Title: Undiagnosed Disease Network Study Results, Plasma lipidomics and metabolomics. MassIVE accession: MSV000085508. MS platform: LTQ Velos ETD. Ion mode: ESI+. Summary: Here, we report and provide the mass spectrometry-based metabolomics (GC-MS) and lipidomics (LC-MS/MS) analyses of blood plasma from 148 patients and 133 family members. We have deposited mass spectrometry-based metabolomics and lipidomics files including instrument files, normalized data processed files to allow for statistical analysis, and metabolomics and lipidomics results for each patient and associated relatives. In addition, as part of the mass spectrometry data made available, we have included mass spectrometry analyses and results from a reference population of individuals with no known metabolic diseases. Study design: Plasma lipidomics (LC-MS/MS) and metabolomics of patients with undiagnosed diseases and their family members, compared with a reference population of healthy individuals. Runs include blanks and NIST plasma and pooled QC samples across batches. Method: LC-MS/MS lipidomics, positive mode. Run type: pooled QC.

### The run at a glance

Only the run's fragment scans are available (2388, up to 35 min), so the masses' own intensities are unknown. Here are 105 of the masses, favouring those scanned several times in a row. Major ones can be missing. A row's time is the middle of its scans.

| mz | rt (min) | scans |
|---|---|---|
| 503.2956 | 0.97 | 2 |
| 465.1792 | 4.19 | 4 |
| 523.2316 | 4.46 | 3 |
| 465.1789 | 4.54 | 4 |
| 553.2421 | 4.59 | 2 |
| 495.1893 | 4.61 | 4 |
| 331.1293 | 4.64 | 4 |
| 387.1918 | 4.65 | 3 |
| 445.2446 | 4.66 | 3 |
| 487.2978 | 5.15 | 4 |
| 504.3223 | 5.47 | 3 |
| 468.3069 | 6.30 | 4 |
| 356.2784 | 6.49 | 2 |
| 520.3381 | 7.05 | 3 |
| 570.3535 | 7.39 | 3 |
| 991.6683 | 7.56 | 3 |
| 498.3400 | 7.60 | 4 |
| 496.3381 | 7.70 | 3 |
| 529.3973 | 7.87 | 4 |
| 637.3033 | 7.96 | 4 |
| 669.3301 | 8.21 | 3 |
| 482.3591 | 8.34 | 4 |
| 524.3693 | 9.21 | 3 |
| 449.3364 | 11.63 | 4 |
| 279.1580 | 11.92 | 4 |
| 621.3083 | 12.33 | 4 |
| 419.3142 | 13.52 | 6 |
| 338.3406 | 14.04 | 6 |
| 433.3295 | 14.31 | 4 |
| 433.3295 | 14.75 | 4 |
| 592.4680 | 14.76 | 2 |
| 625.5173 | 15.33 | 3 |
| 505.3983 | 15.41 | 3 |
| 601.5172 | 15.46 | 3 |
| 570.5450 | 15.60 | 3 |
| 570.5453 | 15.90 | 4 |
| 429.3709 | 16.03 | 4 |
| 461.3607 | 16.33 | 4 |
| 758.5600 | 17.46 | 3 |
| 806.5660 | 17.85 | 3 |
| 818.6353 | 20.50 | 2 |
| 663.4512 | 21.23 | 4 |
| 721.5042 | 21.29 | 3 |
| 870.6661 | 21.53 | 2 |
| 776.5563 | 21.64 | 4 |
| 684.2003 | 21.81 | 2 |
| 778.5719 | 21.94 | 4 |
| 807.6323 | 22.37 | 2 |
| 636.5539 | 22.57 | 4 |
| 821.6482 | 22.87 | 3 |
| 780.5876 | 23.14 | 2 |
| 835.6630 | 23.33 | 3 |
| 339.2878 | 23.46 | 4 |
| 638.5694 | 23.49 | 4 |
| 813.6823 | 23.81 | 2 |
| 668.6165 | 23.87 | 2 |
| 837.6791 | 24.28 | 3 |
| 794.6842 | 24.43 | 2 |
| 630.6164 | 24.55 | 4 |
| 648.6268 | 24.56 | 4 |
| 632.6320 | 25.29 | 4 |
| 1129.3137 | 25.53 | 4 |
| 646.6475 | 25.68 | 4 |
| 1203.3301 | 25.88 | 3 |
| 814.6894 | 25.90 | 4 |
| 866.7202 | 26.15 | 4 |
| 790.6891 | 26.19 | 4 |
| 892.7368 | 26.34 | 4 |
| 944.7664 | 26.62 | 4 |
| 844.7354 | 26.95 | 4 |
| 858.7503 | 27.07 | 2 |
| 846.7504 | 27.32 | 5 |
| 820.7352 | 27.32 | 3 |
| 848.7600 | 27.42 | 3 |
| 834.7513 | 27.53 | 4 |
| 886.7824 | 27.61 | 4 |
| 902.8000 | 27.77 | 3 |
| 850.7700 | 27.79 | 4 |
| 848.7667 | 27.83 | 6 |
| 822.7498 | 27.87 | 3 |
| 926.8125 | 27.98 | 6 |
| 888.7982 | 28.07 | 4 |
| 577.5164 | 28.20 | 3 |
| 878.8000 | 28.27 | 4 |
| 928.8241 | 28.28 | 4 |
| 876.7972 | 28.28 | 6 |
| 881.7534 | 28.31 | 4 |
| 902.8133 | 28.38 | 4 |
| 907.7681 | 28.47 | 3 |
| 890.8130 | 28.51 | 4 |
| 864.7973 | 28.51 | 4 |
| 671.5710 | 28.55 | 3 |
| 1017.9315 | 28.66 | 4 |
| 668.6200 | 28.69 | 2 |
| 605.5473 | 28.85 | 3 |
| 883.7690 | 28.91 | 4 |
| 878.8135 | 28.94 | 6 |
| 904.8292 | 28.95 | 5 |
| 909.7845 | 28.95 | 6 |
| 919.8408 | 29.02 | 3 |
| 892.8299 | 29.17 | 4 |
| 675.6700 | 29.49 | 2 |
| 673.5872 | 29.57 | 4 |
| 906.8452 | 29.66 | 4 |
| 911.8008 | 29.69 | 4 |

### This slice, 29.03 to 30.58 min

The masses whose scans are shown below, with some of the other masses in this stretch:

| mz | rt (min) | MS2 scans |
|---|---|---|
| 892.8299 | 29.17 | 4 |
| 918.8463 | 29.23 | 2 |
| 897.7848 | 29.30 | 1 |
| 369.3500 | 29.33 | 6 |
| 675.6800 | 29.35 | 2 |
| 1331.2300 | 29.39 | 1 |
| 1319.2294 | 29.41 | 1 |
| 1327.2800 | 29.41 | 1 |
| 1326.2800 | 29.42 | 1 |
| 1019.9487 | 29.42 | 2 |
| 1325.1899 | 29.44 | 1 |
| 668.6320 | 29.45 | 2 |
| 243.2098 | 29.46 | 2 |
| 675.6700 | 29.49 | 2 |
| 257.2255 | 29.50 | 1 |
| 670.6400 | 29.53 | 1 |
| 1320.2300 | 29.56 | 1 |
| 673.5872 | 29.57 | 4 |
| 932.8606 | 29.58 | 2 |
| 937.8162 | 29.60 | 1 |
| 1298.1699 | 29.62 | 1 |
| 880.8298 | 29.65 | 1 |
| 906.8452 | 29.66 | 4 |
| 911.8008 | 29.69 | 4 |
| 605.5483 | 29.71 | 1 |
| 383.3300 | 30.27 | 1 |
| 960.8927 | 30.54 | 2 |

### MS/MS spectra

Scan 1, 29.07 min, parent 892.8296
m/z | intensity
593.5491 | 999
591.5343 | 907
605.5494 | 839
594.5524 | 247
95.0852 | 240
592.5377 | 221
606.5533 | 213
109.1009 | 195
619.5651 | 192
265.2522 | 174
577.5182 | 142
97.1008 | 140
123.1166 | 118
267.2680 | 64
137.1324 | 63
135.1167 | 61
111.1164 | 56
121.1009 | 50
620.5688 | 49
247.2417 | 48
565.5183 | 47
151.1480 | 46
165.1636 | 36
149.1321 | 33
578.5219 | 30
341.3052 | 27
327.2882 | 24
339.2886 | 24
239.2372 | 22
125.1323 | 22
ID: Lipid: TG 53:1 (C56H106O6, [M+NH4]+). Only the total of carbons and double bonds is known.
Peaks: 95.0852: C7H11+; 97.1008: C7H13+; 109.1009: C8H13+; 111.1164: C8H15+; 121.1009: C9H13+; 123.1166: C9H15+; 135.1167: C10H15+; 137.1324: C10H17+; 151.1480: C11H19+; 247.2417: C18H31+; 265.2522: C18H33O+; 267.2680: C18H35O+; 565.5183: C36H69O4+; 577.5182: C37H69O4+; 591.5343: C38H71O4+; 593.5491: C38H73O4+; 605.5494: C39H73O4+; 619.5651: C40H75O4+

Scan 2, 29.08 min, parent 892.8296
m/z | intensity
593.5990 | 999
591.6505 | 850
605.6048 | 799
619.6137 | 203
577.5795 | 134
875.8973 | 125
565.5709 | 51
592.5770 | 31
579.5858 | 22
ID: Best ion formula, uncertain: C56H110NO6+. This scan alone may not settle the call.

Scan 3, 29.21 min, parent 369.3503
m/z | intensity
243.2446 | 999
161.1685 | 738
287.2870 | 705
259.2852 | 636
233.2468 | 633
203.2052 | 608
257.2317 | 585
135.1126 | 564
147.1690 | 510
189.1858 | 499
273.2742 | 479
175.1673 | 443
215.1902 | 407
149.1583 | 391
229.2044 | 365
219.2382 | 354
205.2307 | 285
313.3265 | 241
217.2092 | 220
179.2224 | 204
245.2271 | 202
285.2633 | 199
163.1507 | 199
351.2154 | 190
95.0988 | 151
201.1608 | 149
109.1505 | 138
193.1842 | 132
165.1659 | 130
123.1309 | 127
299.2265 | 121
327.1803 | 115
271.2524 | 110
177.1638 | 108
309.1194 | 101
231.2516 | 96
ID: Best ion formula, uncertain: C27H45+. This scan alone may not settle the call. Some main peaks are unassigned, so the spectrum may be mixed.

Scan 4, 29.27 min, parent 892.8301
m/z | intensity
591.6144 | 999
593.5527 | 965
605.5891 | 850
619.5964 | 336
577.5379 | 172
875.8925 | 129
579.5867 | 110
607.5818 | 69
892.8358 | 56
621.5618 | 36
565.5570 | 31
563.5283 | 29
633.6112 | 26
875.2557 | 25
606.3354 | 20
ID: Best ion formula, uncertain: C56H110NO6+. This scan alone may not settle the call.

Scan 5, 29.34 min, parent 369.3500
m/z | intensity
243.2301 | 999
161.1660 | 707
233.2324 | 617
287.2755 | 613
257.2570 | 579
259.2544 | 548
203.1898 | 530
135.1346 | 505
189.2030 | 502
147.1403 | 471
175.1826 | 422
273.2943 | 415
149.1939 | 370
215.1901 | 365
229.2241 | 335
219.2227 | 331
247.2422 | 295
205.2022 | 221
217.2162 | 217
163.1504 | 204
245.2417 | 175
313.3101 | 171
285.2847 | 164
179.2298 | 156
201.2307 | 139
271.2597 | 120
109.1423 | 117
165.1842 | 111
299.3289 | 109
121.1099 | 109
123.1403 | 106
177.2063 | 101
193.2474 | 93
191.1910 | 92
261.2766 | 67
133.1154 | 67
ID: Composition C27H45+; not identified further. This scan alone may not settle the call. Some main peaks are unassigned, so the spectrum may be mixed.

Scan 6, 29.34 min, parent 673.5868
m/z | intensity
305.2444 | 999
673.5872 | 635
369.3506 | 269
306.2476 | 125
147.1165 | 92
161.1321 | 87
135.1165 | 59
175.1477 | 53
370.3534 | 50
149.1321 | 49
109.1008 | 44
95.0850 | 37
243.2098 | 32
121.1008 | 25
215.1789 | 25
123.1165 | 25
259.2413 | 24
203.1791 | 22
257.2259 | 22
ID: C45H78NaO2+; most likely C45H78O2 as [M+Na]+. No structure assigned. (p = 0.97). Class: Steroids and steroid derivatives.
Peaks: 109.1008: C8H13+; 135.1165: C10H15+; 147.1165: C11H15+; 149.1321: C11H17+; 161.1321: C12H17+; 175.1477: C13H19+; 305.2444: C18H34NaO2+; 369.3506: C27H45+; 673.5872: C45H78NaO2+ (precursor)

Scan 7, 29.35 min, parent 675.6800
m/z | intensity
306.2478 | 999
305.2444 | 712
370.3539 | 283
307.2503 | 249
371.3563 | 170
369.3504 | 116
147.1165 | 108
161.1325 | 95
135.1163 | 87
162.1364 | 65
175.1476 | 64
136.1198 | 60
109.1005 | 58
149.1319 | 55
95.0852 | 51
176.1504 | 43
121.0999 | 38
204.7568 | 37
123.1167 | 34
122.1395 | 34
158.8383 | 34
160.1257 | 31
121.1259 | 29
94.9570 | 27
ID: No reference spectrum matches. Formula: undetermined. By mass alone: 161.1325 C12H17+, 149.1319 C11H17+, 147.1165 C11H15+, 135.1163 C10H15+, 109.1005 C8H13+, 95.0852 C7H11+.

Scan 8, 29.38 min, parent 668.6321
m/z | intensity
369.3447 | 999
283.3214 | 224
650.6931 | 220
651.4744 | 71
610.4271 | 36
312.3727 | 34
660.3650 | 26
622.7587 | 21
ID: Composition C45H82NO2+; not identified further. Some main peaks are unassigned, so the spectrum may be mixed.

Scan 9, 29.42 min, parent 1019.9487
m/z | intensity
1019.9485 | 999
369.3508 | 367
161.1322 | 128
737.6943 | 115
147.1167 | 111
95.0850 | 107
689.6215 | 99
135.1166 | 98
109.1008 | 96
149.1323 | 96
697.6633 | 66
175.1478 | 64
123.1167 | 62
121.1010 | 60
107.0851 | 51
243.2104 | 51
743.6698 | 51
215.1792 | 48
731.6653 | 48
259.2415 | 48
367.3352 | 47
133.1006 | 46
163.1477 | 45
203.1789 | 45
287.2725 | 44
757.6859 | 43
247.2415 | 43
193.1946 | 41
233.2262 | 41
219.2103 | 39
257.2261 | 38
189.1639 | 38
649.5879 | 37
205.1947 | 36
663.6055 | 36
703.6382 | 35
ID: C72H123O2+; most likely C72H122O2 as [M+H]+. No structure assigned. This scan alone may not settle the call. (p = 0.71).
Possible structures for C72H122O2 [M+H]+ (probability): CC(C)CCCC(C)C1CCC2C3CC=C4CC(CCCCCCCCC=CCCCCCCCC(=O)OC5CCC6(C)C(=CCC7C6CCC6(C)C(C(C)CCCC(C)C)CCC76)C5)CCC4(C)C3CCC12C (25%); not listed (75%)
Peaks: 95.0850: C7H11+; 107.0851: C8H11+; 109.1008: C8H13+; 121.1010: C9H13+; 123.1167: C9H15+; 133.1006: C10H13+; 135.1166: C10H15+; 147.1167: C11H15+; 149.1323: C11H17+; 161.1322: C12H17+; 163.1477: C12H19+; 175.1478: C13H19+; 189.1639: C14H21+; 193.1946: C14H25+; 203.1789: C15H23+; 205.1947: C15H25+; 215.1792: C16H23+; 219.2103: C16H27+; 233.2262: C17H29+; 243.2104: C18H27+; 247.2415: C18H31+; 257.2261: C19H29+; 259.2415: C19H31+; 287.2725: C21H35+; 367.3352: C27H43+; 369.3508: C27H45+; 649.5879: C45H77O2+; 663.6055: C46H79O2+; 689.6215: C48H81O2+; 697.6633: C51H85+; 703.6382: C49H83O2+; 731.6653: C51H87O2+; 737.6943: C54H89+; 743.6698: C52H87O2+; 757.6859: C53H89O2+; 1019.9485: C72H123O2+ (precursor)

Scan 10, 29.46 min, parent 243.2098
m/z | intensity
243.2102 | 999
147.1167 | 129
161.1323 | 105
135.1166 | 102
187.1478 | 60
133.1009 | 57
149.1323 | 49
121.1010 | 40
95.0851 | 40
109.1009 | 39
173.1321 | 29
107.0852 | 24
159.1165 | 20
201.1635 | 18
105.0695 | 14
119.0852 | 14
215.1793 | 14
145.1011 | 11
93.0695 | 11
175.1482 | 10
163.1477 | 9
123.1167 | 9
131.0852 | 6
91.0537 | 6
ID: Composition C18H27+; not identified further. (p = 1.00).
Peaks: 91.0537: C7H7+ loss of C11H20; 93.0695: C7H9+ loss of C11H18; 95.0851: C7H11+ loss of C11H16; 105.0695: C8H9+ loss of C10H18; 107.0852: C8H11+ loss of C10H16; 109.1009: C8H13+ loss of C10H14; 119.0852: C9H11+ loss of C9H16; 121.1010: C9H13+ loss of C9H14; 123.1167: C9H15+ loss of C9H12; 131.0852: C10H11+ loss of C8H16; 133.1009: C10H13+ loss of C8H14; 135.1166: C10H15+ loss of C8H12; 145.1011: C11H13+ loss of C7H14; 147.1167: C11H15+ loss of C7H12; 149.1323: C11H17+ loss of C7H10; 159.1165: C12H15+ loss of C6H12; 161.1323: C12H17+ loss of C6H10; 163.1477: C12H19+ loss of C6H8; 173.1321: C13H17+ loss of C5H10; 175.1482: C13H19+ loss of C5H8; 187.1478: C14H19+ loss of C4H8; 201.1635: C15H21+ loss of C3H6; 215.1793: C16H23+ loss of C2H4; 243.2102: C18H27+ (precursor)

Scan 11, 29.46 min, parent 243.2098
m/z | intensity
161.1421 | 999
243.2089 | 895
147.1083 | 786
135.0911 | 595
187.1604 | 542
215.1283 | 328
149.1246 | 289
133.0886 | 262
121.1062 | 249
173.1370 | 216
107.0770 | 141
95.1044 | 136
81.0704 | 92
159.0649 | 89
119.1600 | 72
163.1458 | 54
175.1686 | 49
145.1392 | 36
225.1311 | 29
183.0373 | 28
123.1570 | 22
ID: Composition C18H27+; not identified further. This scan alone may not settle the call. Some main peaks are unassigned, so the spectrum may be mixed.

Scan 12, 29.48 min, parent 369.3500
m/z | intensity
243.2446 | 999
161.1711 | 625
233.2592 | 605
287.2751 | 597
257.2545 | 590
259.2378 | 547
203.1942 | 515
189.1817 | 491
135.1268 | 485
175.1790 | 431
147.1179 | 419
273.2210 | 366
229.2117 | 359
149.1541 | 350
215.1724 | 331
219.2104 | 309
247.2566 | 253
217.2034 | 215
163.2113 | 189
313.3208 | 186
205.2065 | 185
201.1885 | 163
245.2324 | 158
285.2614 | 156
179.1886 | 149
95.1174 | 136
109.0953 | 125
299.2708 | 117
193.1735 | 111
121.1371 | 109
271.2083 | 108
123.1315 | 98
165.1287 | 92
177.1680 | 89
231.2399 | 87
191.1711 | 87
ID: Best ion formula, uncertain: C27H45+. This scan alone may not settle the call. Some main peaks are unassigned, so the spectrum may be mixed.

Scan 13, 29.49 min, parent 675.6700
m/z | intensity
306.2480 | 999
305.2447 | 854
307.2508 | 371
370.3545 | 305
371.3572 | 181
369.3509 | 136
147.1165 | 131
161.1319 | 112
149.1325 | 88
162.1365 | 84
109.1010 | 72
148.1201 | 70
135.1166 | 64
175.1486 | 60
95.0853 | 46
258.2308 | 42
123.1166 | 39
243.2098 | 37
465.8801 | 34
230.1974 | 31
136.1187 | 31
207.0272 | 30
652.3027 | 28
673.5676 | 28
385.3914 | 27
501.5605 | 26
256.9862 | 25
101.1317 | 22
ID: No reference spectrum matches. Formula: undetermined. By mass alone: 161.1319 C12H17+, 149.1325 C11H17+, 147.1165 C11H15+, 135.1166 C10H15+, 109.1010 C8H13+.

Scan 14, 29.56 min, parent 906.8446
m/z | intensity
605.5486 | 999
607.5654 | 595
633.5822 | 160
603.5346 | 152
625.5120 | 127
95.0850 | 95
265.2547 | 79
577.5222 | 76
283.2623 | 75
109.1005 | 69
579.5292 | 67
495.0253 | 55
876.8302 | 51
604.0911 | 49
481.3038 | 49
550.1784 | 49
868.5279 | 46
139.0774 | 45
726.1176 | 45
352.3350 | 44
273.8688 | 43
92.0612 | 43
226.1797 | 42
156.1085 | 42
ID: [M+NH4]+ of TG 54:1, C57H108O6 (rule-based lipid annotation).
Peaks: 95.0850: C7H11+; 109.1005: C8H13+; 226.1797: C13H24NO2+; 283.2623: C18H35O2+; 605.5486: C39H73O4+; 607.5654: C39H75O4+; 633.5822: C41H77O4+

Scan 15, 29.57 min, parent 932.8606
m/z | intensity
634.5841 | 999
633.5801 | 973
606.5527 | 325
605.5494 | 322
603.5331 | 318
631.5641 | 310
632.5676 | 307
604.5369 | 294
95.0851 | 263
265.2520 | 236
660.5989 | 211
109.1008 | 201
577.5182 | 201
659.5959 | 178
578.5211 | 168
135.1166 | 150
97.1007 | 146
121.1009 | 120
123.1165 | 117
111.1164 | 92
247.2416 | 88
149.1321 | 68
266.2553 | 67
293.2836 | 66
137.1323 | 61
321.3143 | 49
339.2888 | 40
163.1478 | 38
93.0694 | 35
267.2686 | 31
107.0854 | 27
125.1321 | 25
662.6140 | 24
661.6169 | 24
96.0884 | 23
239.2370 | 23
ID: triacylglycerol; TG 56:2; C59H110O6; [M+NH4]+.
Peaks: 95.0851: C7H11+; 97.1007: C7H13+; 109.1008: C8H13+; 111.1164: C8H15+; 121.1009: C9H13+; 123.1165: C9H15+; 135.1166: C10H15+; 137.1323: C10H17+; 149.1321: C11H17+; 247.2416: C18H31+; 265.2520: C18H33O+; 293.2836: C20H37O+; 321.3143: C22H41O+; 339.2888: C21H39O3+; 577.5182: C37H69O4+; 603.5331: C39H71O4+; 605.5494: C39H73O4+; 631.5641: C41H75O4+; 633.5801: C41H77O4+; 659.5959: C43H79O4+

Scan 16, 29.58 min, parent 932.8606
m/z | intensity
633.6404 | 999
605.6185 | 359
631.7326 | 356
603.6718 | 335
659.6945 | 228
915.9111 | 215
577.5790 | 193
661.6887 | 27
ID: Best ion formula, uncertain: C59H114NO6+. (p = 0.79)

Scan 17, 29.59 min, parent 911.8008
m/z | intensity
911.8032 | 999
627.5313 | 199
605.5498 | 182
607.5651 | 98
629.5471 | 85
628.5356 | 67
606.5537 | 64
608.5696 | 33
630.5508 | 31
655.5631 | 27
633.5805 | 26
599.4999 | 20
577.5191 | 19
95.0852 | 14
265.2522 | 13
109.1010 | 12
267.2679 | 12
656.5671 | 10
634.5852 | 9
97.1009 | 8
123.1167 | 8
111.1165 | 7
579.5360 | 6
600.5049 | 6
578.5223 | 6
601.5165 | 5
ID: Appears at about the same time as scan 14, and together they fit one molecule, C57H108O6, as [M+NH4]+ there and [M+Na]+ here. The ion is then C57H108NaO6+.
Peaks: 95.0852: C7H11+; 97.1009: C7H13+; 109.1010: C8H13+; 265.2522: C18H33O+; 267.2679: C18H35O+; 577.5191: C37H69O4+; 599.4999: C37H68NaO4+; 605.5498: C39H73O4+; 607.5651: C39H75O4+; 627.5313: C39H72NaO4+; 633.5805: C41H77O4+; 655.5631: C41H76NaO4+; 911.8032: C57H108NaO6+ (precursor)

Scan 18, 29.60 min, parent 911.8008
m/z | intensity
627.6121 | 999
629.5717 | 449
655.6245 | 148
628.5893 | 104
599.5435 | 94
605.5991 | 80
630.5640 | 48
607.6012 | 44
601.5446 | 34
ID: Appears at about the same time as scan 14, and together they fit one molecule, C57H108O6, as [M+NH4]+ there and [M+Na]+ here. The ion is then C57H108NaO6+.

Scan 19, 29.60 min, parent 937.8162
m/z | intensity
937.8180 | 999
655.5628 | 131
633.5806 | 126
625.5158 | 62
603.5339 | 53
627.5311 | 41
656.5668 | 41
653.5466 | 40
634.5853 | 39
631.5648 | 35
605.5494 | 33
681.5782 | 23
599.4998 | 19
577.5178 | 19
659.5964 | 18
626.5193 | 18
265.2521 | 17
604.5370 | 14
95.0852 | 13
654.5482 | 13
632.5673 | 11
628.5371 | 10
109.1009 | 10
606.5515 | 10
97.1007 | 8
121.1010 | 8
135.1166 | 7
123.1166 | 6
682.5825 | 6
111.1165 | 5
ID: Comes out with scan 15, and the two masses fit one molecule, C59H110O6, as [M+NH4]+ there and [M+Na]+ here. The ion is then C59H110NaO6+.
Peaks: 95.0852: C7H11+; 97.1007: C7H13+; 109.1009: C8H13+; 121.1010: C9H13+; 123.1166: C9H15+; 135.1166: C10H15+; 265.2521: C18H33O+; 577.5178: C37H69O4+; 603.5339: C39H71O4+; 605.5494: C39H73O4+; 625.5158: C39H70NaO4+; 631.5648: C41H75O4+; 633.5806: C41H77O4+; 653.5466: C41H74NaO4+; 659.5964: C43H79O4+; 681.5782: C43H78NaO4+; 937.8180: C59H110NaO6+ (precursor)

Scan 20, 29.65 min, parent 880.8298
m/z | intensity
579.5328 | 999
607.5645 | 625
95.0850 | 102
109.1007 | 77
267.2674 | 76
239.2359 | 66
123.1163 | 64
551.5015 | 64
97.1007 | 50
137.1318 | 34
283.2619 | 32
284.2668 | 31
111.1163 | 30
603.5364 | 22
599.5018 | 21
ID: triacylglycerol; TG 52:0; C55H106O6; [M+NH4]+.
Peaks: 95.0850: C7H11+; 97.1007: C7H13+; 109.1007: C8H13+; 123.1163: C9H15+; 239.2359: C16H31O+; 267.2674: C18H35O+; 551.5015: C35H67O4+; 579.5328: C37H71O4+; 607.5645: C39H75O4+

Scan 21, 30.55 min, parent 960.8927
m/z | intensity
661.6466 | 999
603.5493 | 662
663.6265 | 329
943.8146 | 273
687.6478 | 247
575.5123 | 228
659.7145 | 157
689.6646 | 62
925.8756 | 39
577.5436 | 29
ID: Composition C61H118NO6+; not identified further. (p = 0.91). Class: Glycerolipids.
Peaks: 661.6466: C44H85O3+; 663.6265: C43H83O4+; 687.6478: C42H87O6+

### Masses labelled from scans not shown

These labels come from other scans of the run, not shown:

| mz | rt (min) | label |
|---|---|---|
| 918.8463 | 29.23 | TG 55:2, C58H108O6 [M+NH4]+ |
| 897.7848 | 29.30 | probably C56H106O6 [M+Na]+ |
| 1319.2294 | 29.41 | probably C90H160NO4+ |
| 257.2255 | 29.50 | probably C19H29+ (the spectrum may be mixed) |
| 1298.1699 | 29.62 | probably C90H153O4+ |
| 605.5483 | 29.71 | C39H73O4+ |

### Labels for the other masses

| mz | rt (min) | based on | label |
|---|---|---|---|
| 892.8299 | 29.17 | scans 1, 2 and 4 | TG 53:1, C56H106O6 [M+NH4]+ |
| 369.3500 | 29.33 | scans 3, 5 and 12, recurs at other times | tentatively C27H45+ (the spectrum may be mixed) (perhaps background, or a peak's tail) |
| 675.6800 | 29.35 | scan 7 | unlabelled |
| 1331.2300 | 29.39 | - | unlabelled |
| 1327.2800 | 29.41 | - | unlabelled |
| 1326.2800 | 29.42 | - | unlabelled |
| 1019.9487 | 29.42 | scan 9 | probably C72H122O2 [M+H]+ |
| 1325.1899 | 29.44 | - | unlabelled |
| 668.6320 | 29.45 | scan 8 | probably C45H82NO2+ (the spectrum may be mixed) |
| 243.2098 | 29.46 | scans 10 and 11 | C18H27+ |
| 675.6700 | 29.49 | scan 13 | unlabelled |
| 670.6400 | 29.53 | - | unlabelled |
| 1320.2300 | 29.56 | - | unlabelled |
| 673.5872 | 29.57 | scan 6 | probably C45H78O2 [M+Na]+ |
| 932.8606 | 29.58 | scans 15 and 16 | TG 56:2, C59H110O6 [M+NH4]+ |
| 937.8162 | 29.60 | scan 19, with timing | probably [M+Na]+ of the molecule that gives 932.8606 (TG 56:2) |
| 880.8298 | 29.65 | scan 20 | TG 52:0, C55H106O6 [M+NH4]+ |
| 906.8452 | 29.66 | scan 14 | TG 54:1, C57H108O6 [M+NH4]+ |
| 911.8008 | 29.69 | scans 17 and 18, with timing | probably [M+Na]+ of the molecule that gives 906.8452 (TG 54:1) |
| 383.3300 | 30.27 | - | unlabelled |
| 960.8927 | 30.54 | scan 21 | C61H118NO6+ |

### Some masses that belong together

- At 29.58 min, 2 masses probably come from one molecule, TG 56:2 (C59H110O6): 932.8606 [M+NH4]+ and 937.8162 [M+Na]+.
- At 29.66 min, 2 masses probably come from one molecule, TG 54:1 (C57H108O6): 906.8452 [M+NH4]+ and 911.8008 [M+Na]+.